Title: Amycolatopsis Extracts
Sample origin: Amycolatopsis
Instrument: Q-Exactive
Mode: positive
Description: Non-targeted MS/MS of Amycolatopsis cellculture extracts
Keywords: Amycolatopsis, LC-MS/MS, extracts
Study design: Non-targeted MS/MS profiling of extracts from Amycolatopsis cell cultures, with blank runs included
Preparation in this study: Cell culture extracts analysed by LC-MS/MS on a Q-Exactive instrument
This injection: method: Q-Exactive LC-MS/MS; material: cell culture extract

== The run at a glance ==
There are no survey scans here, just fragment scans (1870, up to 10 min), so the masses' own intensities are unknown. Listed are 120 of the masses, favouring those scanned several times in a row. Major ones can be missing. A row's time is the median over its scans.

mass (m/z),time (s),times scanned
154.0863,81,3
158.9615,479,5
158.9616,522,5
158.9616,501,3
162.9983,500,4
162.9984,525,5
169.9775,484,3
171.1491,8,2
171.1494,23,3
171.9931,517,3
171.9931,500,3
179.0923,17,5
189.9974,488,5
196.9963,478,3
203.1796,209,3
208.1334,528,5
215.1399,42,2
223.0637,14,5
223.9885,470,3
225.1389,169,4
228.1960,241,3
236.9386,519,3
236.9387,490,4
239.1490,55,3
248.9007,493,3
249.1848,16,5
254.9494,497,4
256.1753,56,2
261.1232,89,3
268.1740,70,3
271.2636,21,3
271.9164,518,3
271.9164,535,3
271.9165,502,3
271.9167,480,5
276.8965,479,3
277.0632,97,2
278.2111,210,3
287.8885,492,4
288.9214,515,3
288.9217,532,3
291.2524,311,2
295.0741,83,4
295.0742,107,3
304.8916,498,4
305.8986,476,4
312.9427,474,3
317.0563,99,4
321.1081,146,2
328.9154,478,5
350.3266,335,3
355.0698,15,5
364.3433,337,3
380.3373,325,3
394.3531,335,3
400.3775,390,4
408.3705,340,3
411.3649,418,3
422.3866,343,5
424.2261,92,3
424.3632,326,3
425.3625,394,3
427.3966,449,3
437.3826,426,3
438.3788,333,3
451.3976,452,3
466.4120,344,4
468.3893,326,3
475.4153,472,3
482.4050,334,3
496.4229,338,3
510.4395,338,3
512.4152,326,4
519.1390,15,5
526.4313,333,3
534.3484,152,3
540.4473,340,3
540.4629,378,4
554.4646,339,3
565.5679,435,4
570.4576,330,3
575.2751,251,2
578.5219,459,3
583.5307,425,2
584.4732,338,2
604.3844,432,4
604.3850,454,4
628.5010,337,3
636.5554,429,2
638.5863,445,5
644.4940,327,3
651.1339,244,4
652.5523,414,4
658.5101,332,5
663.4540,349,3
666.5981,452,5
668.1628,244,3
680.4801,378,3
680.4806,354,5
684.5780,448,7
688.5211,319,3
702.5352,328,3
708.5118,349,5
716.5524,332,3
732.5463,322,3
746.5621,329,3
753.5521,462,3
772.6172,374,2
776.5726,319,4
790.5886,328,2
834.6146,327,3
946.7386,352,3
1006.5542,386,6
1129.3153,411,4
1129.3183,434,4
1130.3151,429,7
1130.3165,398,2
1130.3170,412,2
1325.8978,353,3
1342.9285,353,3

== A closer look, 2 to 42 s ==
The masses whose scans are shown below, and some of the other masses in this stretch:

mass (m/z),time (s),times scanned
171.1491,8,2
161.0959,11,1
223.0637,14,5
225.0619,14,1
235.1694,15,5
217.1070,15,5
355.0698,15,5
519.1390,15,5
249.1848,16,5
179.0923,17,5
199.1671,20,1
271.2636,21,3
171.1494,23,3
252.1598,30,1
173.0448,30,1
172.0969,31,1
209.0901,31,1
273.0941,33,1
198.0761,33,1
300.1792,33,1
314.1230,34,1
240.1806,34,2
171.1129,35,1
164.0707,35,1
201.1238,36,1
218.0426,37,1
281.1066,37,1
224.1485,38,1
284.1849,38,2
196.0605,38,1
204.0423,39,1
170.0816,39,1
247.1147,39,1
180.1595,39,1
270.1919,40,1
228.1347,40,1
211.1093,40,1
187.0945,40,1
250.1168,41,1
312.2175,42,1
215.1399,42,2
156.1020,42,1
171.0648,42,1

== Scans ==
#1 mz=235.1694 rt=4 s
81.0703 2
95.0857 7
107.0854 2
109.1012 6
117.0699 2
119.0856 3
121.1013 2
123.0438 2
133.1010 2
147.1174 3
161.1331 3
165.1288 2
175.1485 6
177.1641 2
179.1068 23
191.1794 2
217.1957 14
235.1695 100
Ion C15H23O2+, likely [M+H]+ of C15H22O2; structure open.
Annotated peaks:
  81.0703 = C6H9+
  95.0857 = C7H11+
  107.0854 = C8H11+
  109.1012 = C8H13+
  117.0699 = C9H9+
  119.0856 = C9H11+
  121.1013 = C9H13+
  123.0438 = C7H7O2+
  133.1010 = C10H13+
  147.1174 = C11H15+
  161.1331 = C12H17+
  175.1485 = C13H19+
  177.1641 = C13H21+
  179.1068 = C11H15O2+
  191.1794 = C14H23+
  235.1695 = C15H23O2+ (precursor)
Structure candidates for C15H22O2 [M+H]+, most likely first:
  3,5-Ditert-butyl-4-hydroxybenzaldehyde, CC(C)(C)c1cc(C=O)cc(C(C)(C)C)c1O (21%)
  3,5-Di-tert-butylsalicylaldehyde, CC(C)(C)c1cc(C=O)c(O)c(C(C)(C)C)c1 (13%)
  3,5-Di-tert-butylbenzoic acid, CC(C)(C)c1cc(C(=O)O)cc(C(C)(C)C)c1 (4%)
  none of these (62%)

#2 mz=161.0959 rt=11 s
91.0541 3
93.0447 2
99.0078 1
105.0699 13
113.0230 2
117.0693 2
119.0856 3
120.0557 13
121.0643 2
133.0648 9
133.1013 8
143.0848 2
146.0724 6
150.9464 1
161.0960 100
Composition C11H13O+; not identified further.
Annotated peaks:
  91.0541 = C7H7+
  105.0699 = C8H9+
  117.0693 = C9H9+
  119.0856 = C9H11+
  121.0643 = C8H9O+
  133.0648 = C9H9O+
  133.1013 = C10H13+
  143.0848 = C11H11+
  146.0724 = C10H10O+•
  161.0960 = C11H13O+ (precursor)

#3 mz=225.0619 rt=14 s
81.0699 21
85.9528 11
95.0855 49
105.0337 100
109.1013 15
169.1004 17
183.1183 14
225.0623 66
Tentative formulas, best first: C8H17O3S2+, score 0.42.

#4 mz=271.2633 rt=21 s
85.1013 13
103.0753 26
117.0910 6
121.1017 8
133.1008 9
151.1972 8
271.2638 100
Ion C17H35O2+, likely [M+H]+ of C17H34O2; structure open. Class: Fatty Acyls.
Annotated peaks:
  85.1013 = C6H13+
  103.0753 = C5H11O2+
  117.0910 = C6H13O2+
  121.1017 = C9H13+
  271.2638 = C17H35O2+ (precursor)
Structure candidates for C17H34O2 [M+H]+, most likely first:
  Ethyl pentadecanoate, CCCCCCCCCCCCCCC(=O)OCC (20%)
  Methyl hexadecanoate, CCCCCCCCCCCCCCCC(=O)OC (14%)
  dodecyl pentanoate, CCCCCCCCCCCCOC(=O)CCCC (4%)
  none of these (62%)

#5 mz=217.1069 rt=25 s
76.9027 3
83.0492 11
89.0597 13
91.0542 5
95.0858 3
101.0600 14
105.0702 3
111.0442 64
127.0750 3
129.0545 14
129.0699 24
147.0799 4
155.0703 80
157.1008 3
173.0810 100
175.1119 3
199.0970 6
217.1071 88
[M+H]+ of C10H16O5; a weak lead is Lactone G (AA-DEG), O=C1CCCCC(=O)OCCOCCO1 or something close to it.
Annotated peaks:
  83.0492 = C5H7O+
  89.0597 = C4H9O2+
  91.0542 = C7H7+
  101.0600 = C5H9O2+
  111.0442 = C6H7O2+
  129.0545 = C6H9O3+
  155.0703 = C8H11O3+
  173.0810 = C8H13O4+
  199.0970 = C10H15O4+
  217.1071 = C10H17O5+ (precursor)
Structure candidates for C10H16O5 [M+H]+, most likely first:
  Lactone G (AA-DEG), O=C1CCCCC(=O)OCCOCCO1 (38%)
  none of these (62%)

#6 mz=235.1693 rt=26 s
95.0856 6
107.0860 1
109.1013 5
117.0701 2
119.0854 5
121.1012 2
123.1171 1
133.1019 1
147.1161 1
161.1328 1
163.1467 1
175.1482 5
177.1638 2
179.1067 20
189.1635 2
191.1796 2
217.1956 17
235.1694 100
Ion C15H23O2+, likely [M+H]+ of C15H22O2; structure open.
Annotated peaks:
  95.0856 = C7H11+
  107.0860 = C8H11+
  109.1013 = C8H13+
  117.0701 = C9H9+
  119.0854 = C9H11+
  121.1012 = C9H13+
  123.1171 = C9H15+
  133.1019 = C10H13+
  147.1161 = C11H15+
  161.1328 = C12H17+
  175.1482 = C13H19+
  177.1638 = C13H21+
  179.1067 = C11H15O2+
  189.1635 = C14H21+
  191.1796 = C14H23+
  235.1694 = C15H23O2+ (precursor)
Structure candidates for C15H22O2 [M+H]+, most likely first:
  3,5-Ditert-butyl-4-hydroxybenzaldehyde, CC(C)(C)c1cc(C=O)cc(C(C)(C)C)c1O (48%)
  3,5-Di-tert-butylsalicylaldehyde, CC(C)(C)c1cc(C=O)c(O)c(C(C)(C)C)c1 (7%)
  none of these (45%)

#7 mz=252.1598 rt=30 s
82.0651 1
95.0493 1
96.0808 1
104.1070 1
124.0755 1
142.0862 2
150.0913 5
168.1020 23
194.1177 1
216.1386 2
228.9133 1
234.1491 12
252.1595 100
Ion C14H22NO3+, likely [M+H]+ of C14H21NO3; structure open.
Annotated peaks:
  95.0493 = C6H7O+
  104.1070 = C5H14NO+
  124.0755 = C7H10NO+
  142.0862 = C7H12NO2+
  150.0913 = C9H12NO+
  168.1020 = C9H14NO2+
  194.1177 = C11H16NO2+
  216.1386 = C14H18NO+
  234.1491 = C14H20NO2+
  252.1595 = C14H22NO3+ (precursor)

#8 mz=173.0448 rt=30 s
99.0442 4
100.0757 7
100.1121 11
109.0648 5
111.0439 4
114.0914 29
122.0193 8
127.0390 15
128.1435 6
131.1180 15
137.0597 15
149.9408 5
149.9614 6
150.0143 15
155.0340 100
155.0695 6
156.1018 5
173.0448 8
Ion C7H9O5+, likely [M+H]+ of C7H8O5; structure open.
Annotated peaks:
  99.0442 = C5H7O2+
  111.0439 = C6H7O2+
  127.0390 = C6H7O3+
  155.0340 = C7H7O4+
  173.0448 = C7H9O5+ (precursor)

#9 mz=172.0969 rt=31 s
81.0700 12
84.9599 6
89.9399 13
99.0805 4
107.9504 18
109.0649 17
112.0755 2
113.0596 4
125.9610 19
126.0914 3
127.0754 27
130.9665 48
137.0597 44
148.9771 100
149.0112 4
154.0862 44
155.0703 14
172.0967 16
Composition C8H14NO3+; not identified further. Some main peaks are unassigned, so the spectrum may be mixed.

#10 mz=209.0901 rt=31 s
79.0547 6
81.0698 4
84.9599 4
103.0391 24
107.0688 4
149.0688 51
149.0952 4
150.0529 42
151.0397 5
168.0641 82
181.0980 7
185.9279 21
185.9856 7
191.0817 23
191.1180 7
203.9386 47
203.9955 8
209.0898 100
Ion formula probably C8H14N2NaO3+.
Annotated peaks:
  79.0547 = C6H7+
  81.0698 = C6H9+
  103.0391 = C4H7O3+
  149.0688 = C6H10N2NaO+
  150.0529 = C6H9NNaO2+
  168.0641 = C6H11NNaO3+
  209.0898 = C8H14N2NaO3+ (precursor)

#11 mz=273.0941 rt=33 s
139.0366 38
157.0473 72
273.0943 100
Ion formula probably C10H18NaO7+.
Annotated peaks:
  139.0366 = C5H8NaO3+
  157.0473 = C5H10NaO4+
  273.0943 = C10H18NaO7+ (precursor)
Structure candidates for C10H18O7 [M+Na]+, most likely first:
  [3-(3-acetyloxy-2-hydroxypropoxy)-2-hydroxypropyl] acetate, CC(=O)OCC(O)COCC(O)COC(C)=O (26%)
  none of these (74%)

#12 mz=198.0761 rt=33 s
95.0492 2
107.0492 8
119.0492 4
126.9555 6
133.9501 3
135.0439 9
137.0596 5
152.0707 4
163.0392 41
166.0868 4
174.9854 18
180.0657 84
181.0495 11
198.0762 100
Composition C9H12NO4+; not identified further.
Annotated peaks:
  107.0492 = C7H7O+
  119.0492 = C8H7O+
  135.0439 = C8H7O2+
  137.0596 = C8H9O2+
  152.0707 = C8H10NO2+
  163.0392 = C9H7O3+
  180.0657 = C9H10NO3+
  181.0495 = C9H9O4+
  198.0762 = C9H12NO4+ (precursor)

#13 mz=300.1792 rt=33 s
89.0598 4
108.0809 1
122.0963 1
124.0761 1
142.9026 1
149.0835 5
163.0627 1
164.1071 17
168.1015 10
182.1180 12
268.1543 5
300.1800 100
Tentative formulas, best first: C15H26NO5+, score 0.41. Fragments with one fitting formula: 124.0761 C7H10NO+, 122.0963 C8H12N+, 108.0809 C7H10N+, 89.0598 C4H9O2+. Often a marker: 89.0598 (polyethylene glycol unit); isomers are possible.

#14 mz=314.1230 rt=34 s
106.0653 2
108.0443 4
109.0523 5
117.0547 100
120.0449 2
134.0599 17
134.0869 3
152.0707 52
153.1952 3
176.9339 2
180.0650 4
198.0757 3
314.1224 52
Ion formula probably C14H20NO7+.
Annotated peaks:
  108.0443 = C6H6NO+
  117.0547 = C5H9O3+
  134.0599 = C8H8NO+
  152.0707 = C8H10NO2+
  314.1224 = C14H20NO7+ (precursor)

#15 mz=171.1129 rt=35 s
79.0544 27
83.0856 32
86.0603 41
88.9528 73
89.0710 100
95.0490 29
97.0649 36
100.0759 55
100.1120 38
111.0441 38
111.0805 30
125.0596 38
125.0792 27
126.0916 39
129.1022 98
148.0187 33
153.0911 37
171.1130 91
Ion C8H15N2O2+, likely [M+H]+ of C8H14N2O2; structure open.
Annotated peaks:
  79.0544 = C6H7+
  83.0856 = C6H11+
  86.0603 = C4H8NO+
  89.0710 = C3H9N2O+
  95.0490 = C6H7O+
  97.0649 = C6H9O+
  100.0759 = C5H10NO+
  100.1120 = C6H14N+
  111.0441 = C6H7O2+
  111.0805 = C7H11O+
  125.0596 = C7H9O2+
  126.0916 = C7H12NO+
  129.1022 = C6H13N2O+
  171.1130 = C8H15N2O2+ (precursor)

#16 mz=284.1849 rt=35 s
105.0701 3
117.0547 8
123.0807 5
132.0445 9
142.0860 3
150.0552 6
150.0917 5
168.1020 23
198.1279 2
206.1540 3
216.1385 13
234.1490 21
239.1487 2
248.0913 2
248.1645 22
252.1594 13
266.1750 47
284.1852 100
Composition C15H26NO4+; not identified further.
Annotated peaks:
  105.0701 = C8H9+
  117.0547 = C5H9O3+
  123.0807 = C8H11O+
  132.0445 = C8H6NO+
  142.0860 = C7H12NO2+
  150.0552 = C8H8NO2+
  150.0917 = C9H12NO+
  168.1020 = C9H14NO2+
  198.1279 = C14H16N+
  206.1540 = C13H20NO+
  216.1385 = C14H18NO+
  234.1490 = C14H20NO2+
  248.1645 = C15H22NO2+
  252.1594 = C14H22NO3+
  266.1750 = C15H24NO3+
  284.1852 = C15H26NO4+ (precursor)

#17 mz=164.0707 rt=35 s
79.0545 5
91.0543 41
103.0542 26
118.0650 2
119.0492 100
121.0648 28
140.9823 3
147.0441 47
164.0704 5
Composition C9H10NO2+; not identified further.
Annotated peaks:
  79.0545 = C6H7+
  91.0543 = C7H7+
  103.0542 = C8H7+
  119.0492 = C8H7O+
  121.0648 = C8H9O+
  147.0441 = C9H7O2+
  164.0704 = C9H10NO2+ (precursor)
Structure candidates, most likely first:
  Tyrosine, NC(Cc1ccc(O)cc1)C(=O)O as [M+H-H2O]+ (16%)
  O=CNC=Cc1ccc(O)cc1 as [M+H]+ (4%)
  none of these (80%)

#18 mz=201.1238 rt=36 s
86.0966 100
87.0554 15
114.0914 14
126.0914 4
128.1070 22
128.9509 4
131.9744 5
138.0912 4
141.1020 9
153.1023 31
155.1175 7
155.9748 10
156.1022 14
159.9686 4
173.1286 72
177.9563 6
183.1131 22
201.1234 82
Ion C9H17N2O3+, likely [M+H]+ of C9H16N2O3; structure open. Class: Carboxylic acids and derivatives.
Annotated peaks:
  86.0966 = C5H12N+
  87.0554 = C3H7N2O+
  114.0914 = C6H12NO+
  126.0914 = C7H12NO+
  128.1070 = C7H14NO+
  138.0912 = C8H12NO+
  141.1020 = C7H13N2O+
  153.1023 = C8H13N2O+
  155.1175 = C8H15N2O+
  156.1022 = C8H14NO2+
  173.1286 = C8H17N2O2+
  183.1131 = C9H15N2O2+
  201.1234 = C9H17N2O3+ (precursor)

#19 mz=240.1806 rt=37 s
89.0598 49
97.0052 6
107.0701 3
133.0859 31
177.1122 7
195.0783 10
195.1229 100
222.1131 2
[M+NH4]+ of C10H22O5, probably 3,6,9,12-Tetraoxatetradecan-1-ol, CCOCCOCCOCCOCCO. Class: Organooxygen compounds.
Annotated peaks:
  89.0598 = C4H9O2+
  177.1122 = C8H17O4+
  195.1229 = C8H19O5+
Structure candidates for C10H22O5 [M+NH4]+, most likely first:
  3,6,9,12-Tetraoxatetradecan-1-ol, CCOCCOCCOCCOCCO (72%)
  none of these (28%)

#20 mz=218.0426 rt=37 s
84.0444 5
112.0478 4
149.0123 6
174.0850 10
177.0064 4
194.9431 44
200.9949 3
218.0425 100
Composition C9H9NNaO4+; not identified further. Another ion of the same compound would help confirm this.

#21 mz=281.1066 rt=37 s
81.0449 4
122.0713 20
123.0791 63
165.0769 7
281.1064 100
Tentatively Cc1ncc(Cn2c(C)c(CCO)sc2=O)c(N)n1 (C12H16N4O2S, [M+H]+).
Annotated peaks:
  81.0449 = C4H5N2+
  122.0713 = C6H8N3+
  123.0791 = C6H9N3+•
  165.0769 = C7H9N4O+
  281.1064 = C12H17N4O2S+ (precursor)
Structure candidates for C12H16N4O2S [M+H]+, most likely first:
  Cc1ncc(Cn2c(C)c(CCO)sc2=O)c(N)n1 (66%)
  none of these (34%)

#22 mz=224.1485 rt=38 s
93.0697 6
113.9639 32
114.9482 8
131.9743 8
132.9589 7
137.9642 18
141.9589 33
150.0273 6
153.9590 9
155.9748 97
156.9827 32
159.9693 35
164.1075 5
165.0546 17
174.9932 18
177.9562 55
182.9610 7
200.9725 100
Reads as inorganic or metal-containing ion.

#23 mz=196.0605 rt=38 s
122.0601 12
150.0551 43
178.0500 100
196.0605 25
Tentatively 2-Hydroxy-7-methoxy-2H-1,4-benzoxazin-3(4H)-one, COc1ccc2c(c1)OC(O)C(=O)N2 (C9H9NO4, [M+H]+).
Annotated peaks:
  122.0601 = C7H8NO+
  150.0551 = C8H8NO2+
  178.0500 = C9H8NO3+
  196.0605 = C9H10NO4+ (precursor)
Structure candidates for C9H9NO4 [M+H]+, most likely first:
  2-Hydroxy-7-methoxy-2H-1,4-benzoxazin-3(4H)-one, COc1ccc2c(c1)OC(O)C(=O)N2 (55%)
  none of these (45%)

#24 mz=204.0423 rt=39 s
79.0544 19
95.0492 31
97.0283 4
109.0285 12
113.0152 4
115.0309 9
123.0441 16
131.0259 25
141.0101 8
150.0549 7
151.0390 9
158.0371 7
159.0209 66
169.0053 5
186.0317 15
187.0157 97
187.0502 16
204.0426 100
Composition C8H11ClNO3+; not identified further.
Annotated peaks:
  79.0544 = C6H7+
  95.0492 = C6H7O+
  97.0283 = C5H5O2+
  109.0285 = C6H5O2+
  113.0152 = C6H6Cl+
  115.0309 = C6H8Cl+
  123.0441 = C7H7O2+
  131.0259 = C6H8ClO+
  141.0101 = C7H6ClO+
  150.0549 = C8H8NO2+
  158.0371 = C7H9ClNO+
  159.0209 = C7H8ClO2+
  169.0053 = C8H6ClO2+
  186.0317 = C8H9ClNO2+
  187.0157 = C8H8ClO3+
  204.0426 = C8H11ClNO3+ (precursor)

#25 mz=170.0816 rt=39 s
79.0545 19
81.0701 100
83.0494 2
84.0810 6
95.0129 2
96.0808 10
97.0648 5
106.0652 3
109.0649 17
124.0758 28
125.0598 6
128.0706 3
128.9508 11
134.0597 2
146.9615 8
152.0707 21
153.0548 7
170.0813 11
Composition C8H12NO3+; not identified further.
Annotated peaks:
  79.0545 = C6H7+
  81.0701 = C6H9+
  84.0810 = C5H10N+
  96.0808 = C6H10N+
  97.0648 = C6H9O+
  109.0649 = C7H9O+
  124.0758 = C7H10NO+
  125.0598 = C7H9O2+
  152.0707 = C8H10NO2+
  153.0548 = C8H9O3+
  170.0813 = C8H12NO3+ (precursor)

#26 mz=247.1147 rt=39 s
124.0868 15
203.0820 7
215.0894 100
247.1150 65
Ion formula probably C9H20NaO6+. This scan alone may not settle the call.
Annotated peaks:
  215.0894 = C8H16NaO5+
  247.1150 = C9H20NaO6+ (precursor)

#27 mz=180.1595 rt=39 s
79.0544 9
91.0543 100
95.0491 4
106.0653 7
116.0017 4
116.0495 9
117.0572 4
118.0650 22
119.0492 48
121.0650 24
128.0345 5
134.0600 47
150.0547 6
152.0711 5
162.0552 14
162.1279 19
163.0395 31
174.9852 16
No confident match or formula.

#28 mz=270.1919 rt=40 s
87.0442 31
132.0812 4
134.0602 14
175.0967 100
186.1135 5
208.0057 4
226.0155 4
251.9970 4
Ion formula probably C12H24N5O2+. This scan alone may not settle the call.

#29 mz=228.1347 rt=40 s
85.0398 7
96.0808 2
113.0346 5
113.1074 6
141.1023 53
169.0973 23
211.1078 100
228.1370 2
Ion C10H18N3O3+, likely [M+H]+ of C10H17N3O3; structure open. Class: Carboxylic acids and derivatives.
Annotated peaks:
  85.0398 = C3H5N2O+
  113.0346 = C4H5N2O2+
  113.1074 = C6H13N2+
  141.1023 = C7H13N2O+
  169.0973 = C8H13N2O2+
  211.1078 = C10H15N2O3+
  228.1370 = C10H18N3O3+ (precursor)
Structure candidates for C10H17N3O3 [M+H]+, most likely first:
  Cordycedipeptide A, CCC(C)C1NC(=O)C(CC(N)=O)NC1=O (39%)
  CC(C)CC1NC(=O)C(CC(N)=O)NC1=O (20%)
  none of these (41%)

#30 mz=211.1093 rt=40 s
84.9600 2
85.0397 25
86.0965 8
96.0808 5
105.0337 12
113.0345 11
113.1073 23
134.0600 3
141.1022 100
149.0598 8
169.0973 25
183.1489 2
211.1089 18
Comes out with scan 29, and together they fit one molecule, C10H17N3O3, as [M+H]+ there and [M+H-NH3]+ here. That would make the ion C10H15N2O3+.
Annotated peaks:
  85.0397 = C3H5N2O+
  86.0965 = C5H12N+
  96.0808 = C6H10N+
  105.0337 = C7H5O+
  113.0345 = C4H5N2O2+
  113.1073 = C6H13N2+
  141.1022 = C7H13N2O+
  149.0598 = C9H9O2+
  169.0973 = C8H13N2O2+
  211.1089 = C10H15N2O3+ (precursor)
Structure candidates for C10H16N2O4 [M+H-H2O]+, most likely first:
  CC(C)CC1NC(=O)C(CC(=O)O)NC1=O (29%)
  none of these (71%)

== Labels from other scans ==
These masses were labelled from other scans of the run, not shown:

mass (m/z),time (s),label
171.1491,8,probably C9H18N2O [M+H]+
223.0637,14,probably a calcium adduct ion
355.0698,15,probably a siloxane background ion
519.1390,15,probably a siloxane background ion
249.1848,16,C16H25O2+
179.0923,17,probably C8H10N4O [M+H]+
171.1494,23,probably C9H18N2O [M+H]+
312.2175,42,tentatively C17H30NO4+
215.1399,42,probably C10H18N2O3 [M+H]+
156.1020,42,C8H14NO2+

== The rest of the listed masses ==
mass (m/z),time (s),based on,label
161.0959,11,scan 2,C11H13O+
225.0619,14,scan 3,unknown
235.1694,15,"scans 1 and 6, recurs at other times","probably C15H22O2 [M+H]+ (perhaps background, or a peak's tail)"
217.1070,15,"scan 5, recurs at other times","tentatively Lactone G (AA-DEG) or an isomer, C10H16O5 [M+H]+, usually a lab contaminant (perhaps background, or a peak's tail)"
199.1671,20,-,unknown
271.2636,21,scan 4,probably C17H34O2 [M+H]+
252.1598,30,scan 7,probably C14H21NO3 [M+H]+
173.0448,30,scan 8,probably C7H8O5 [M+H]+
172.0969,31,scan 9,probably C8H14NO3+ (the spectrum may be mixed)
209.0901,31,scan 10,tentatively C8H14N2NaO3+
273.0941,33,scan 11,tentatively C10H18NaO7+
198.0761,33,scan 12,C9H12NO4+
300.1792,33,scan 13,unknown
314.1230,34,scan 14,tentatively C14H20NO7+
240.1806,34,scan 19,"likely 3,6,9,12-Tetraoxatetradecan-1-ol, C10H22O5 [M+NH4]+, usually a lab contaminant"
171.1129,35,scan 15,probably C8H14N2O2 [M+H]+
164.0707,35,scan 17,C9H10NO2+
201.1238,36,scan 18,probably C9H16N2O3 [M+H]+
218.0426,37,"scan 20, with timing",probably [M+Na]+ of the molecule that gives 196.0605 (C9H9NO4)
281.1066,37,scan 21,"tentatively Cc1ncc(Cn2c(C)c(CCO)sc2=O)c(N)n1, C12H16N4O2S [M+H]+"
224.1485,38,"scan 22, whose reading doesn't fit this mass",unknown
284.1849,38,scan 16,C15H26NO4+
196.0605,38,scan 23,"tentatively 2-Hydroxy-7-methoxy-2H-1,4-benzoxazin-3(4H)-one, C9H9NO4 [M+H]+"
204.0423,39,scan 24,C8H11ClNO3+
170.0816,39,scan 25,C8H12NO3+
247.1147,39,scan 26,tentatively C9H20NaO6+
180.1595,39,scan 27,unknown
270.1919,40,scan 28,tentatively C12H24N5O2+
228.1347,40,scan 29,probably C10H17N3O3 [M+H]+
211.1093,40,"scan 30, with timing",probably [M+H-NH3]+ of the molecule that gives 228.1347 (C10H17N3O3)
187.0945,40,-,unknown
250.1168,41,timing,probably [M+Na]+ of the molecule that gives 228.1347 (C10H17N3O3)
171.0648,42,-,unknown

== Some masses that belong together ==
- At 38 s, 2 masses probably come from one molecule, tentatively 2-Hydroxy-7-methoxy-2H-1,4-benzoxazin-3(4H)-one (C9H9NO4): 196.0605 [M+H]+ and 218.0426 [M+Na]+.
- At 40 s, 3 masses probably come from one molecule, C10H17N3O3: 228.1347 [M+H]+, 250.1168 [M+Na]+ and 211.1093 [M+H-NH3]+.